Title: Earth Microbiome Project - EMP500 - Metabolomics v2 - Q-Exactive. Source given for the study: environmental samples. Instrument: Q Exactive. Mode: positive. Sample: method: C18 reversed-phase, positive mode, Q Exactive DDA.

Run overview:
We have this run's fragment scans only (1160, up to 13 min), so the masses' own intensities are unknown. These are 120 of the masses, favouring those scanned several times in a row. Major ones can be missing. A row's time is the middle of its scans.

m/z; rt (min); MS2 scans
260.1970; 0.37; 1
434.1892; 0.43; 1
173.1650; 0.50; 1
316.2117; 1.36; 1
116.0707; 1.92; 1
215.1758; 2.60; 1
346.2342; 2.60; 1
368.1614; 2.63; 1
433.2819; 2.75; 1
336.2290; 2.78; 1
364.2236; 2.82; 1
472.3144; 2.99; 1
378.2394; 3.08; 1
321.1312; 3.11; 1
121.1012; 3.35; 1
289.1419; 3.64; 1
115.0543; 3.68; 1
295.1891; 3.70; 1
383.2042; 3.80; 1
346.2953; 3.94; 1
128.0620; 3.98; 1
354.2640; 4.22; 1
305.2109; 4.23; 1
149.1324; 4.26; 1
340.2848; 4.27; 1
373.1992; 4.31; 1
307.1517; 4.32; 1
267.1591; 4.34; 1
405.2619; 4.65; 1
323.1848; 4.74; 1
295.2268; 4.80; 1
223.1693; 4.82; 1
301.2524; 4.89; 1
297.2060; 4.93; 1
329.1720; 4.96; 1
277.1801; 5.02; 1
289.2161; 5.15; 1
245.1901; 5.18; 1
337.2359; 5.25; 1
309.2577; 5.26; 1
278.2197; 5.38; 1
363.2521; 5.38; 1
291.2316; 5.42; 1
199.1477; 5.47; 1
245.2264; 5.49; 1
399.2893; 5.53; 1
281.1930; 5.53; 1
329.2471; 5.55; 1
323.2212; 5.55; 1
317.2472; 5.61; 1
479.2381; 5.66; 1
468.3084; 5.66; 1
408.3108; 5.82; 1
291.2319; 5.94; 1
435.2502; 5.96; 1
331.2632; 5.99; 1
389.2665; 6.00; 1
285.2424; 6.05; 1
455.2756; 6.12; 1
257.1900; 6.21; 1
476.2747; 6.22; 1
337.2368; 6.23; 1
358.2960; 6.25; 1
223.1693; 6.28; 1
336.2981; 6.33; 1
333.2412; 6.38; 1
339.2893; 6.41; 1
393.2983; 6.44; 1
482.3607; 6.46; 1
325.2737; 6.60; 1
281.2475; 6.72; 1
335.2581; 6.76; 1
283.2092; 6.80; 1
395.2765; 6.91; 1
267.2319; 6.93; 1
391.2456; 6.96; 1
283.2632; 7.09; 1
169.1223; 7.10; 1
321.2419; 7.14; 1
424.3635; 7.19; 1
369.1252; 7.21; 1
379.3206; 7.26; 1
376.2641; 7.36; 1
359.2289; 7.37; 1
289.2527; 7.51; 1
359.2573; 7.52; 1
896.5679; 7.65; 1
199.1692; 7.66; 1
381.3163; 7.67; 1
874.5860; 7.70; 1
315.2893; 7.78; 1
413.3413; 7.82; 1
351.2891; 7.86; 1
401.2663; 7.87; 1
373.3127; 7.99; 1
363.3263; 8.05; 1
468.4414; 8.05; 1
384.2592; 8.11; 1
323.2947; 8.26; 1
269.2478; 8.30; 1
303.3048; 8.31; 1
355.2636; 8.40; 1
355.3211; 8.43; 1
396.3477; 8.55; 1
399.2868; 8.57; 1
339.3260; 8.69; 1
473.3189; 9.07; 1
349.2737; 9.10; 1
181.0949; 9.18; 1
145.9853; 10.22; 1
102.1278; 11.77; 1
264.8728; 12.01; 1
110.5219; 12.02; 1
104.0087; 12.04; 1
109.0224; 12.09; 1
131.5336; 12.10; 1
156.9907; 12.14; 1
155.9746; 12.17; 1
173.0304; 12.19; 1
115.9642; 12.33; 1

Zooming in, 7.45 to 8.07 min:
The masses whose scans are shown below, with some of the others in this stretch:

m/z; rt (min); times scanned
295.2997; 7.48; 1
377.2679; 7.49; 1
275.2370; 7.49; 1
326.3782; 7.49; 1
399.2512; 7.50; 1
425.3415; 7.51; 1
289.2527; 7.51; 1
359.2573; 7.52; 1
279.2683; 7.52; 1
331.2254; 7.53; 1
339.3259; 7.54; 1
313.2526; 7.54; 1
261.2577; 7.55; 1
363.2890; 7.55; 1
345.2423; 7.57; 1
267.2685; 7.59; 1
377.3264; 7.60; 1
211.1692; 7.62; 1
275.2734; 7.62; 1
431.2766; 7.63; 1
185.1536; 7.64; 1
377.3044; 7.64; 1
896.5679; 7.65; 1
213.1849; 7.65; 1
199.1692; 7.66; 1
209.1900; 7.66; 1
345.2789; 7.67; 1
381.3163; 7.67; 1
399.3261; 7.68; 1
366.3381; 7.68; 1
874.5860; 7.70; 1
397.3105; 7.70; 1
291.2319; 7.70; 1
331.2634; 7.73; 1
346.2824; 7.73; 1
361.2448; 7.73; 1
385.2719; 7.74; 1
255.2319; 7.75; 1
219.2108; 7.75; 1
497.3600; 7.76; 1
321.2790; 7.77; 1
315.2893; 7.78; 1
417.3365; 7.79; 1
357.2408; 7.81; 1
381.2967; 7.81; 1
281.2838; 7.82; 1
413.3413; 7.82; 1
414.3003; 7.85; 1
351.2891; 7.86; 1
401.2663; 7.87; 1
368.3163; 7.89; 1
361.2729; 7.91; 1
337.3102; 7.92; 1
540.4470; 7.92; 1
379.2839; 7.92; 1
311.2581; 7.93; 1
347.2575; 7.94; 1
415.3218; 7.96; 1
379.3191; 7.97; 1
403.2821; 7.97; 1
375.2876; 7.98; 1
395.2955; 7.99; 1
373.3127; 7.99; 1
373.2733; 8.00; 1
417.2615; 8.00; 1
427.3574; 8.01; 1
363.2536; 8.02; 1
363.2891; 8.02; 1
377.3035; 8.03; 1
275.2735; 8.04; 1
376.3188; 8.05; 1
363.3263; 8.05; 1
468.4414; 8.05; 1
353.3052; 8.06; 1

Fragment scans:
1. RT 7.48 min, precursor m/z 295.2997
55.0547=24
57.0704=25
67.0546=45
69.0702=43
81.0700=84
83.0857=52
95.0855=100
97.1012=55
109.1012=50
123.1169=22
Composition C20H39O+; not identified further. (p = 0.99).
Peak formulas, by exact mass: 55.0547 C4H7+; 57.0704 C4H9+; 67.0546 C5H7+; 69.0702 C5H9+; 81.0700 C6H9+; 83.0857 C6H11+; 95.0855 C7H11+; 97.1012 C7H13+; 109.1012 C8H13+

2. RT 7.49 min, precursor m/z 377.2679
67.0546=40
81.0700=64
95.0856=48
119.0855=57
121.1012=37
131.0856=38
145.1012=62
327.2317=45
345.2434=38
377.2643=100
Small ions: 119.0855 C9H11+, 95.0856 C7H11+, 81.0700 C6H9+, 67.0546 C5H7+. No confident formula. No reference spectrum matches.

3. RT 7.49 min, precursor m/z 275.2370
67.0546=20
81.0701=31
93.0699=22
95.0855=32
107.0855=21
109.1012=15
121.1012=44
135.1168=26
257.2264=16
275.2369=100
Composition C19H31O+; not identified further. (p = 1.00).
Peak formulas, by exact mass: 67.0546 C5H7+; 81.0701 C6H9+; 93.0699 C7H9+; 95.0855 C7H11+; 107.0855 C8H11+; 109.1012 C8H13+; 257.2264 C19H29+; 275.2369 C19H31O+ (precursor)

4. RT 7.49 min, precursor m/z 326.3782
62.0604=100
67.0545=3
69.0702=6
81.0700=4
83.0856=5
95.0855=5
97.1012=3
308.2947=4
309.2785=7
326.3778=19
Composition C22H48N+; not identified further. A better scan would help confirm this. Much of the strong signal is not assigned to this ion.

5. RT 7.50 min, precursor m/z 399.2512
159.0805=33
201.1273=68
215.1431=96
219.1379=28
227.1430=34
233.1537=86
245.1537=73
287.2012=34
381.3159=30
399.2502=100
No confident formula. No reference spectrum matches.

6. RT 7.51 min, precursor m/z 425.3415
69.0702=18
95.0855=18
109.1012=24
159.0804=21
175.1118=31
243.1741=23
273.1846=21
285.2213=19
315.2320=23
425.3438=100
Composition C29H45O2+; not identified further. (p = 0.99).
Peak formulas, by exact mass: 69.0702 C5H9+; 95.0855 C7H11+; 109.1012 C8H13+; 159.0804 C11H11O+; 175.1118 C12H15O+; 243.1741 C17H23O+; 273.1846 C18H25O2+; 285.2213 C20H29O+; 315.2320 C21H31O2+; 425.3438 C29H45O2+ (precursor)

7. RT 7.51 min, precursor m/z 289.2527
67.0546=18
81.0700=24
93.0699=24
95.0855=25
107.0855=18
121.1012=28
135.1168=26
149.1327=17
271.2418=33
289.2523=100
C20H33O+; most likely C20H34O2 as [M+H-H2O]+. No structure assigned. (p = 0.84).
Peak formulas, by exact mass: 67.0546 C5H7+; 81.0700 C6H9+; 93.0699 C7H9+; 95.0855 C7H11+; 107.0855 C8H11+; 271.2418 C20H31+; 289.2523 C20H33O+ (precursor)

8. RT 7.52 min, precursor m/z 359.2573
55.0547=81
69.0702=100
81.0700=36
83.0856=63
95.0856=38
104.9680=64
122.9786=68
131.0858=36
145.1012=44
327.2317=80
Tentative composition C23H35O3+. (p = 0.54).
Peak formulas, by exact mass: 55.0547 C4H7+; 69.0702 C5H9+; 81.0700 C6H9+; 83.0856 C6H11+; 95.0856 C7H11+; 327.2317 C22H31O2+

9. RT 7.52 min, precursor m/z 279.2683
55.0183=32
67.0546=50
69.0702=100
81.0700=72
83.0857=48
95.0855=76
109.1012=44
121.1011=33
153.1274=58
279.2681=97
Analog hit: FA 16:1 | [M+H-H2O]+ | delta +42.0470 | +C3H6. 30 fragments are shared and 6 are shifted. That gives C19H35O+. Most simply C3H6 more (longer chain), position undetermined.
Peak formulas, by exact mass: 67.0546 C5H7+; 69.0702 C5H9+; 81.0700 C6H9+; 83.0857 C6H11+; 95.0855 C7H11+; 109.1012 C8H13+; 153.1274 C10H17O+; 279.2681 C19H35O+ (precursor)

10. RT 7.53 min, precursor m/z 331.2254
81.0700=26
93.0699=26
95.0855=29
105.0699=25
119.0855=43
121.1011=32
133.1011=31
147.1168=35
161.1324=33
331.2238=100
Tentative composition C19H32NaO3+. This ion alone may not settle the call. (p = 0.77).
Peak formulas, by exact mass: 81.0700 C6H9+; 93.0699 C7H9+; 95.0855 C7H11+; 105.0699 C8H9+; 119.0855 C9H11+; 161.1324 C12H17+; 331.2238 C19H32NaO3+ (precursor)

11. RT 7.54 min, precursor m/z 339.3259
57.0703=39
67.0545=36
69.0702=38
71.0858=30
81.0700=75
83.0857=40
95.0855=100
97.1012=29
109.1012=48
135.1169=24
C22H43O2+; most likely C22H44O3 as [M+H-H2O]+. No structure assigned. (p = 0.82).
Peak formulas, by exact mass: 57.0703 C4H9+; 67.0545 C5H7+; 69.0702 C5H9+; 71.0858 C5H11+; 81.0700 C6H9+; 83.0857 C6H11+; 95.0855 C7H11+; 97.1012 C7H13+; 109.1012 C8H13+

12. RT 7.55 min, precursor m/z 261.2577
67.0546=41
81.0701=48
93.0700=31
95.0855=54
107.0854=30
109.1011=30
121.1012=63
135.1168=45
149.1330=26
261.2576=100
Composition C19H33+; not identified further. (p = 1.00).
Peak formulas, by exact mass: 67.0546 C5H7+; 81.0701 C6H9+; 93.0700 C7H9+; 95.0855 C7H11+; 107.0854 C8H11+; 109.1011 C8H13+; 261.2576 C19H33+ (precursor)

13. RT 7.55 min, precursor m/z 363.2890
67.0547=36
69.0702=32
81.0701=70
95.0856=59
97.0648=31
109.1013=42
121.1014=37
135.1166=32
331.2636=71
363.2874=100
Composition C23H39O3+; not identified further. (p = 1.00).
Peak formulas, by exact mass: 67.0547 C5H7+; 69.0702 C5H9+; 81.0701 C6H9+; 95.0856 C7H11+; 97.0648 C6H9O+; 109.1013 C8H13+; 331.2636 C22H35O2+; 363.2874 C23H39O3+ (precursor)

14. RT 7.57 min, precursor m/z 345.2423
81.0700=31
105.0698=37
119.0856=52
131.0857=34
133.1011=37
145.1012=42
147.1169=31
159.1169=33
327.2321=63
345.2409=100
Composition C22H33O3+; not identified further. (p = 1.00).
Peak formulas, by exact mass: 81.0700 C6H9+; 105.0698 C8H9+; 119.0856 C9H11+; 327.2321 C22H31O2+; 345.2409 C22H33O3+ (precursor)

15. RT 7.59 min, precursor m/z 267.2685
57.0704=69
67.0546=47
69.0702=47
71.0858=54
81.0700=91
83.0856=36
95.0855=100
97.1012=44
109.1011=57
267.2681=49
Composition C18H35O+; not identified further. (p = 1.00). Likely class: Fatty Acyls.
Peak formulas, by exact mass: 57.0704 C4H9+; 67.0546 C5H7+; 69.0702 C5H9+; 71.0858 C5H11+; 81.0700 C6H9+; 83.0856 C6H11+; 95.0855 C7H11+; 97.1012 C7H13+; 109.1011 C8H13+; 267.2681 C18H35O+ (precursor)

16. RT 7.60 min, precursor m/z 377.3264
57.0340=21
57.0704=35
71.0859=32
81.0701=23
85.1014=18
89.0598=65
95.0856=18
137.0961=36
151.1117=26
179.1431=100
C21H45O5+; most likely C21H44O5 as [M+H]+. No structure assigned. A better scan would help confirm this. (p = 0.92).
Ranked candidates for C21H44O5 [M+H]+: 0.48 2-[2-[2-(2-tridecoxyethoxy)ethoxy]ethoxy]ethanol, CCCCCCCCCCCCCOCCOCCOCCOCCO; 0.52 something else
Peak formulas, by exact mass: 57.0340 C3H5O+; 57.0704 C4H9+; 71.0859 C5H11+; 81.0701 C6H9+; 85.1014 C6H13+; 95.0856 C7H11+; 137.0961 C9H13O+; 151.1117 C10H15O+; 179.1431 C12H19O+

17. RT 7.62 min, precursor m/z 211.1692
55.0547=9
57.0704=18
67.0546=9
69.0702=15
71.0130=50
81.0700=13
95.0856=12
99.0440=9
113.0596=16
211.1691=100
Composition C13H23O2+; not identified further. (p = 0.99).
Peak formulas, by exact mass: 55.0547 C4H7+; 57.0704 C4H9+; 67.0546 C5H7+; 69.0702 C5H9+; 71.0130 C3H3O2+; 81.0700 C6H9+; 95.0856 C7H11+; 99.0440 C5H7O2+; 113.0596 C6H9O2+; 211.1691 C13H23O2+ (precursor)

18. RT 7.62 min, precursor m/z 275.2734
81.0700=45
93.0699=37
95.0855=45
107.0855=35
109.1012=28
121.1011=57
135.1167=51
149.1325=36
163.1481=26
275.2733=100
Composition C20H35+; not identified further. (p = 1.00).
Peak formulas, by exact mass: 81.0700 C6H9+; 93.0699 C7H9+; 95.0855 C7H11+; 107.0855 C8H11+; 109.1012 C8H13+; 163.1481 C12H19+; 275.2733 C20H35+ (precursor)

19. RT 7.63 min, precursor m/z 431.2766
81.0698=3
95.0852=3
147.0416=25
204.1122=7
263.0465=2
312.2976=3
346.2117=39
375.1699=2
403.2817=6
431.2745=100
Composition C24H40NaO5+; not identified further. This ion alone may not settle the call. (p = 0.92).
Peak formulas, by exact mass: 81.0698 C6H9+; 95.0852 C7H11+; 147.0416 C7H8NaO2+; 346.2117 C19H31NaO4+•; 403.2817 C23H40NaO4+; 431.2745 C24H40NaO5+ (precursor)

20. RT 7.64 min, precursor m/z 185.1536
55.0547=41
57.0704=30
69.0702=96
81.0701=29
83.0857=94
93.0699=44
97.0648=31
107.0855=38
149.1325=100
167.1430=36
Likely delta-Undecalactone, CCCCCCC1CCCC(=O)O1 or a close isomer (C11H20O2, [M+H]+). (p = 0.80).
Ranked candidates: 0.16 delta-Undecalactone, CCCCCCC1CCCC(=O)O1 as [M+H]+; 0.06 11-hydroxyundecanoic acid, O=C(O)CCCCCCCCCCO as [M+H-H2O]+; 0.04 CCCCCCC1(C)CCC(=O)O1 as [M+H]+; 0.74 something else
Peak formulas, by exact mass: 55.0547 C4H7+; 57.0704 C4H9+; 69.0702 C5H9+; 81.0701 C6H9+; 83.0857 C6H11+; 93.0699 C7H9+; 97.0648 C6H9O+; 107.0855 C8H11+; 167.1430 C11H19O+

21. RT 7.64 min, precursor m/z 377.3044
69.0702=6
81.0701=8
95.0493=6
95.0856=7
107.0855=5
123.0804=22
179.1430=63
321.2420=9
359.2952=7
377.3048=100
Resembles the [M+H-H2O]+ spectrum of FA 18:3;O2 (m/z 293.2111); the precursor differs by +C6H12. (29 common, 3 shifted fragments) That gives C24H41O3+. Treat the relationship as a lead only.
Peak formulas, by exact mass: 69.0702 C5H9+; 81.0701 C6H9+; 95.0493 C6H7O+; 95.0856 C7H11+; 107.0855 C8H11+; 123.0804 C8H11O+; 179.1430 C12H19O+; 359.2952 C24H39O2+; 377.3048 C24H41O3+ (precursor)

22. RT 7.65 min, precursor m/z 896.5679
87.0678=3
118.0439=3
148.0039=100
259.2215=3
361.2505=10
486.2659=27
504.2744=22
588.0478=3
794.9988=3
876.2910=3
C50H83NNaO9S+; most likely C50H83NO9S as [M+Na]+. No structure assigned. This ion alone may not settle the call. (p = 0.79).
Peak formulas, by exact mass: 361.2505 C24H34NaO+; 486.2659 C26H41NNaO4S+; 504.2744 C26H43NNaO5S+

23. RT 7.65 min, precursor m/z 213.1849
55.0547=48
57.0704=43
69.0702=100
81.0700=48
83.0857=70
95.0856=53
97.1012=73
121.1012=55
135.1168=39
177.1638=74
Composition C13H25O2+; not identified further. (p = 1.00).
Ranked candidates: 0.04 13-Hydroxytridecanoic acid, O=C(O)CCCCCCCCCCCCO as [M+H-H2O]+; 0.04 delta-Tridecalactone, CCCCCCCCC1CCCC(=O)O1 as [M+H]+; 0.03 8-hydroxytridecanoic acid, CCCCCC(O)CCCCCCC(=O)O as [M+H-H2O]+; 0.89 something else
Peak formulas, by exact mass: 55.0547 C4H7+; 57.0704 C4H9+; 69.0702 C5H9+; 81.0700 C6H9+; 83.0857 C6H11+; 95.0856 C7H11+; 97.1012 C7H13+; 177.1638 C13H21+

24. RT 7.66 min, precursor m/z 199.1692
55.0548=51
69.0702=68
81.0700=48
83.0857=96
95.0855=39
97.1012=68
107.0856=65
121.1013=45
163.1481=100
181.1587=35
Composition C12H23O2+; not identified further. (p = 1.00).
Ranked candidates: 0.09 5-Dodecanolide, CCCCCCCC1CCCC(=O)O1 as [M+H]+; 0.06 3-hydroxylauric acid, CCCCCCCCCC(O)CC(=O)O as [M+H-H2O]+; 0.04 12-Hydroxy lauric acid, O=C(O)CCCCCCCCCCCO as [M+H-H2O]+; 0.81 something else
Peak formulas, by exact mass: 55.0548 C4H7+; 69.0702 C5H9+; 81.0700 C6H9+; 83.0857 C6H11+; 95.0855 C7H11+; 97.1012 C7H13+; 107.0856 C8H11+; 163.1481 C12H19+; 181.1587 C12H21O+

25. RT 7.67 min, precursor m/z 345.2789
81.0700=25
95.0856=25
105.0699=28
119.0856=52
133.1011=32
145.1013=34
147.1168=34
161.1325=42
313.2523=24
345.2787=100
A weak lead: FA 22:4;O methyl ester, C23H38O3, [M+H-H2O]+. (p = 0.57).
Peak formulas, by exact mass: 81.0700 C6H9+; 95.0856 C7H11+; 105.0699 C8H9+; 119.0856 C9H11+; 161.1325 C12H17+; 313.2523 C22H33O+; 345.2787 C23H37O2+ (precursor)

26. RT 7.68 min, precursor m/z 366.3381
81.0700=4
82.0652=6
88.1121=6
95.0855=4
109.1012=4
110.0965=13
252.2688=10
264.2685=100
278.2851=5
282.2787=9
A weak lead: Cer 23:1;O2, C23H45NO3, [M+H-H2O]+. (p = 0.57).
Peak formulas, by exact mass: 81.0700 C6H9+; 82.0652 C5H8N+; 88.1121 C5H14N+; 110.0965 C7H12N+; 252.2688 C17H34N+; 264.2685 C18H34N+; 278.2851 C19H36N+; 282.2787 C18H36NO+

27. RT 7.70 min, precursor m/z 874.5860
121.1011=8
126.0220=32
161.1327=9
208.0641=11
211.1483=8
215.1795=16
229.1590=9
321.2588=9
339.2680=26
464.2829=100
Appears at about the same time as scan 22, and together they fit one molecule, C50H83NO9S, as [M+Na]+ there and [M+H]+ here. The ion is then C50H84NO9S+.
Ranked candidates for C50H83NO9S [M+H]+: 0.22 CC(CCC(=O)OC1CCC2(C)C(CCC3C2CC(O)C2(C)C(C(C)CCC(=O)NCCS(=O)(=O)O)CCC32)C1)C1CCC2C3C(O)CC4CC(O)CCC4(C)C3CCC12C; 0.12 CC(CCC(=O)OC1CCC2(C)C(CCC3C2CC(O)C2(C)C(C(C)CCC(=O)NCCS(=O)(=O)O)CCC32)C1)C1CCC2C3CCC4CC(O)CCC4(C)C3CC(O)C12C (in silico); 0.09 CC(CCC(=O)OC1CCC2(C)C(C1)CC(O)C1C2CCC2(C)C(C(C)CCC(=O)NCCS(=O)(=O)O)CCC12)C1CCC2C3C(O)CC4CC(O)CCC4(C)C3CCC12C; 0.04 CC(CCC(=O)OC1CC2CC(O)CCC2(C)C2CCC3(C)C(C(C)CCC(=O)NCCS(=O)(=O)O)CCC3C12)C1CCC2C3C(O)CC4CC(O)CCC4(C)C3CCC12C; 0.53 something else
Peak formulas, by exact mass: 126.0220 C2H8NO3S+; 161.1327 C12H17+; 208.0641 C7H14NO4S+; 211.1483 C16H19+; 215.1795 C16H23+; 229.1590 C16H21O+; 321.2588 C24H33+; 339.2680 C24H35O+; 464.2829 C26H42NO4S+

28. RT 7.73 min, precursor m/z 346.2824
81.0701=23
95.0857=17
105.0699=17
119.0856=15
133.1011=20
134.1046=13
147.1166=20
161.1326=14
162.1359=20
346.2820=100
Likely the lipid FA 22:4;O methyl ester (C23H38O3, [M+H-H2O]+). The selected precursor is its M+1 isotope peak. (p = 0.72)

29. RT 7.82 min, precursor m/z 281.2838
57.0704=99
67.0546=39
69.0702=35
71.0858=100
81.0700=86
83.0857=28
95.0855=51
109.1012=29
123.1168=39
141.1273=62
Composition C19H37O+; not identified further. (p = 1.00).
Peak formulas, by exact mass: 57.0704 C4H9+; 67.0546 C5H7+; 69.0702 C5H9+; 71.0858 C5H11+; 81.0700 C6H9+; 83.0857 C6H11+; 95.0855 C7H11+; 109.1012 C8H13+; 141.1273 C9H17O+

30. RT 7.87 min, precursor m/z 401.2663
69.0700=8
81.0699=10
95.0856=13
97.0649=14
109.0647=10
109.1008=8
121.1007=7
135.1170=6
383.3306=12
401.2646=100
Composition C23H38NaO4+; not identified further. This ion alone may not settle the call. (p = 0.94).
Peak formulas, by exact mass: 69.0700 C5H9+; 81.0699 C6H9+; 95.0856 C7H11+; 97.0649 C6H9O+; 109.0647 C7H9O+; 109.1008 C8H13+; 401.2646 C23H38NaO4+ (precursor)

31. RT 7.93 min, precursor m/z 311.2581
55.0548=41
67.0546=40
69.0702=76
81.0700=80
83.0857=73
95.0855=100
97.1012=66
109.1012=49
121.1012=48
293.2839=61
A weak lead: MG 16:1, C19H36O4, [M+H-H2O]+. (p = 0.52).
Peak formulas, by exact mass: 55.0548 C4H7+; 67.0546 C5H7+; 69.0702 C5H9+; 81.0700 C6H9+; 83.0857 C6H11+; 95.0855 C7H11+; 97.1012 C7H13+; 109.1012 C8H13+

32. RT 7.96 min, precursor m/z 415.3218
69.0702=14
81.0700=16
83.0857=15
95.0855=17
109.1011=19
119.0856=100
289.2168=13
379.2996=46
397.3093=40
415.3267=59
Neutral losses: 2 H2O to 379.2996. Formula candidates: C27H43O3+, score 0.88. Assuming C27H43O3+: assigned product ions: 397.3093 C27H41O2+, 379.2996 C27H39O+, 289.2168 C19H29O2+, 119.0856 C9H11+, 109.1011 C8H13+, 95.0855 C7H11+, 83.0857 C6H11+, 81.0700 C6H9+, 69.0702 C5H9+. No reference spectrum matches. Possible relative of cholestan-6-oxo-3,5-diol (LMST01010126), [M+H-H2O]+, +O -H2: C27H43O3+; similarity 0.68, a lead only.

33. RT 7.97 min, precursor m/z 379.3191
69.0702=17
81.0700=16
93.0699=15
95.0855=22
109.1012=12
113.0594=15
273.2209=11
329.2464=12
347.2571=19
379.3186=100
Small ions: 113.0594 C6H9O2+, 109.1012 C8H13+, 95.0855 C7H11+, 93.0699 C7H9+, 81.0700 C6H9+, 69.0702 C5H9+. No confident formula. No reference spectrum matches.

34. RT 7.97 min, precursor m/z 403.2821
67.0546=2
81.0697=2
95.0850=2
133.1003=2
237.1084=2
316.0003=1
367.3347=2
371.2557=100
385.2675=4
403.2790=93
Neutral losses: CH4O to 371.2557. Formula candidates: C23H40NaO4+, score 0.17. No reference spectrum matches.

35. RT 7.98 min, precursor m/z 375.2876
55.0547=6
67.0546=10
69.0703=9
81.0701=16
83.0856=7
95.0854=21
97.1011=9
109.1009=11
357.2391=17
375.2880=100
Composition C22H40NaO3+; not identified further. This ion alone may not settle the call. (p = 0.96).
Peak formulas, by exact mass: 55.0547 C4H7+; 67.0546 C5H7+; 69.0703 C5H9+; 81.0701 C6H9+; 83.0856 C6H11+; 95.0854 C7H11+; 97.1011 C7H13+; 109.1009 C8H13+; 375.2880 C22H40NaO3+ (precursor)

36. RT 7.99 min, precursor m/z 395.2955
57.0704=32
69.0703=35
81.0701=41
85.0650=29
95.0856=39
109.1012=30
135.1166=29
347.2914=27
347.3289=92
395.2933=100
Composition C27H39O2+; not identified further. A better scan would help confirm this. (p = 0.94).
Peak formulas, by exact mass: 57.0704 C4H9+; 69.0703 C5H9+; 81.0701 C6H9+; 85.0650 C5H9O+; 95.0856 C7H11+; 109.1012 C8H13+; 395.2933 C27H39O2+ (precursor)

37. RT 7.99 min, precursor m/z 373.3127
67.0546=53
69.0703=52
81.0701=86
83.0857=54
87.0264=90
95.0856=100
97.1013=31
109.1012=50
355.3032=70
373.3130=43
Neutral losses: H2O to 355.3032. Small ions: 109.1012 C8H13+, 97.1013 C7H13+, 95.0856 C7H11+, 83.0857 C6H11+, 81.0701 C6H9+, 69.0703 C5H9+, 67.0546 C5H7+. No confident formula. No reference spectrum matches.

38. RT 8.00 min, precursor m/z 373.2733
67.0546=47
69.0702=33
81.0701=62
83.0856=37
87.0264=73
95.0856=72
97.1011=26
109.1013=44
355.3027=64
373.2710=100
Small ions: 109.1013 C8H13+, 97.1011 C7H13+, 95.0856 C7H11+, 83.0856 C6H11+, 81.0701 C6H9+, 69.0702 C5H9+, 67.0546 C5H7+. No confident formula. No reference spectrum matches.

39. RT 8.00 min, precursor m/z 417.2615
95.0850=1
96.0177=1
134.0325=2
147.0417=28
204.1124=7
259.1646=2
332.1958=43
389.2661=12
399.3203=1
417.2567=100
Neutral losses: CO to 389.2661. Formula candidates: C23H38NaO5+, score 0.10. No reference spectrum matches.

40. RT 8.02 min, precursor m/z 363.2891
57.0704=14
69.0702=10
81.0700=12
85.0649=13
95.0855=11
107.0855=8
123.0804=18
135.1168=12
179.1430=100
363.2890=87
[M+H]+ of C23H38O3; a weak lead is methyl 11-(3,4-dimethyl-5-pentylfuran-2-yl)undec-10-enoate, CCCCCc1oc(C=CCCCCCCCCC(=O)OC)c(C)c1C or something close to it. (p = 0.55).
Peak formulas, by exact mass: 57.0704 C4H9+; 69.0702 C5H9+; 81.0700 C6H9+; 85.0649 C5H9O+; 95.0855 C7H11+; 107.0855 C8H11+; 123.0804 C8H11O+; 179.1430 C12H19O+; 363.2890 C23H39O3+ (precursor)

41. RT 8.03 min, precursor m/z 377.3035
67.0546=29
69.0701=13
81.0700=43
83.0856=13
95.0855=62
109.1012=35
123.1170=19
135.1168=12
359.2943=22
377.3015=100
Small ions: 109.1012 C8H13+, 95.0855 C7H11+, 83.0856 C6H11+, 81.0700 C6H9+, 69.0701 C5H9+, 67.0546 C5H7+. No confident formula. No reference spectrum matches.

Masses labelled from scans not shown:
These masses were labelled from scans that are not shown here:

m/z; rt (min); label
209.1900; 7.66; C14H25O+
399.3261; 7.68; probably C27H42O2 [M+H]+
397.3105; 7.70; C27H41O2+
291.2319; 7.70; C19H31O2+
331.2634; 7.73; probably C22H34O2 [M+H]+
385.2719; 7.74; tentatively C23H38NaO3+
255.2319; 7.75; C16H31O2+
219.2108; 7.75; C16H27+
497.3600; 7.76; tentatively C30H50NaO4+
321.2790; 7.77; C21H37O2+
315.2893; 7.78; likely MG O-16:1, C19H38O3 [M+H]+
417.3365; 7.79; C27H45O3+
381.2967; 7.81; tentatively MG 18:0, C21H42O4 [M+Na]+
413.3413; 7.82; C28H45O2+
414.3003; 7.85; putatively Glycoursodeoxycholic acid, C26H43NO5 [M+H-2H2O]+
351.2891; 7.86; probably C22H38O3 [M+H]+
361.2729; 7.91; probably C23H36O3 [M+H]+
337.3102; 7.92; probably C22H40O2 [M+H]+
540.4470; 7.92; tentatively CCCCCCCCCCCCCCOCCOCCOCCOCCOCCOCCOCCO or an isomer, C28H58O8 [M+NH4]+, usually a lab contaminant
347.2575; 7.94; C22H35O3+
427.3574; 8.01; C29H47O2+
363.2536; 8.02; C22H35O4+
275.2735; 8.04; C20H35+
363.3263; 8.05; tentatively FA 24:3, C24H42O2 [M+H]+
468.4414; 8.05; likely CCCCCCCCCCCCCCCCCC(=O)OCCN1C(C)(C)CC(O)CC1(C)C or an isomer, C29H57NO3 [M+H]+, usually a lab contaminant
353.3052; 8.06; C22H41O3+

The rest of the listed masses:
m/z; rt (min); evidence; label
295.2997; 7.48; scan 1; C20H39O+
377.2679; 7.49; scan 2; unknown
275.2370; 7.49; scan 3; C19H31O+
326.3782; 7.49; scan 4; probably C22H48N+ (the spectrum may be mixed)
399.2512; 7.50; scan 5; unknown
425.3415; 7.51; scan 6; C29H45O2+
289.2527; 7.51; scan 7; probably C20H34O2 [M+H-H2O]+
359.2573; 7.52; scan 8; tentatively C23H35O3+
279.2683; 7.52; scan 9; C19H35O+
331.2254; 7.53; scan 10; tentatively C19H32NaO3+
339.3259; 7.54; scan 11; probably C22H44O3 [M+H-H2O]+
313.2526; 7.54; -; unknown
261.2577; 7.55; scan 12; C19H33+
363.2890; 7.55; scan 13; C23H39O3+
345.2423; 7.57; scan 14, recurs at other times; C22H33O3+ (perhaps background, or a peak's tail)
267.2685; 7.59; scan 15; C18H35O+
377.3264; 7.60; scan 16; probably C21H44O5 [M+H]+
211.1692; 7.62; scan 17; C13H23O2+
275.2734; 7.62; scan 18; C20H35+
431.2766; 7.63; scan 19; probably C24H40NaO5+
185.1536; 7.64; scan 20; likely delta-Undecalactone or an isomer, C11H20O2 [M+H]+
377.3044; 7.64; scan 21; C24H41O3+
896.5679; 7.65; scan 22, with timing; probably [M+Na]+ of the molecule that gives 874.5860 (C50H83NO9S)
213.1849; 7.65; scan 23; C13H25O2+
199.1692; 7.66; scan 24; C12H23O2+
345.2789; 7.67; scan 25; tentatively FA 22:4;O methyl ester, C23H38O3 [M+H-H2O]+
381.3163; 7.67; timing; probably [M+H-H2O]+ of the molecule that gives 399.3261 (C27H42O2)
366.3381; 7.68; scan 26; tentatively Cer 23:1;O2, C23H45NO3 [M+H-H2O]+
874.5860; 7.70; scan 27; probably C50H83NO9S [M+H]+
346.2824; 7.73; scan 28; perhaps an isotope peak of C23H37O2+
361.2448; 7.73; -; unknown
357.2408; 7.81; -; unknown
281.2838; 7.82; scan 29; C19H37O+
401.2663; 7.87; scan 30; probably C23H38NaO4+
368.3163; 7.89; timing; probably [M+NH4]+ of the molecule that gives 351.2891 (C22H38O3)
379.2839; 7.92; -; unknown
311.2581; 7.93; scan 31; tentatively MG 16:1, C19H36O4 [M+H-H2O]+
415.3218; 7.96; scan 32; unknown
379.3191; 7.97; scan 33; unknown
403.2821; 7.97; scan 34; unknown
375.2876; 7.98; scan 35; probably C22H40NaO3+
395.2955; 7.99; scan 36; probably C27H39O2+
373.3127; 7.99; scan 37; unknown
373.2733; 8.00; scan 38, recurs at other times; unknown (perhaps background, or a peak's tail)
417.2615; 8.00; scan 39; unknown
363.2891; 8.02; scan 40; tentatively methyl 11-(3,4-dimethyl-5-pentylfuran-2-yl)undec-10-enoate or an isomer, C23H38O3 [M+H]+
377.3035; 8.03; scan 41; unknown
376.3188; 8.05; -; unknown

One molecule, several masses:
- At 7.68 min, 2 masses probably come from one molecule, C27H42O2: 399.3261 [M+H]+ and 381.3163 [M+H-H2O]+.
- At 7.70 min, 2 masses probably come from one molecule, C50H83NO9S: 874.5860 [M+H]+ and 896.5679 [M+Na]+.
- At 7.86 min, 2 masses probably come from one molecule, C22H38O3: 351.2891 [M+H]+ and 368.3163 [M+NH4]+.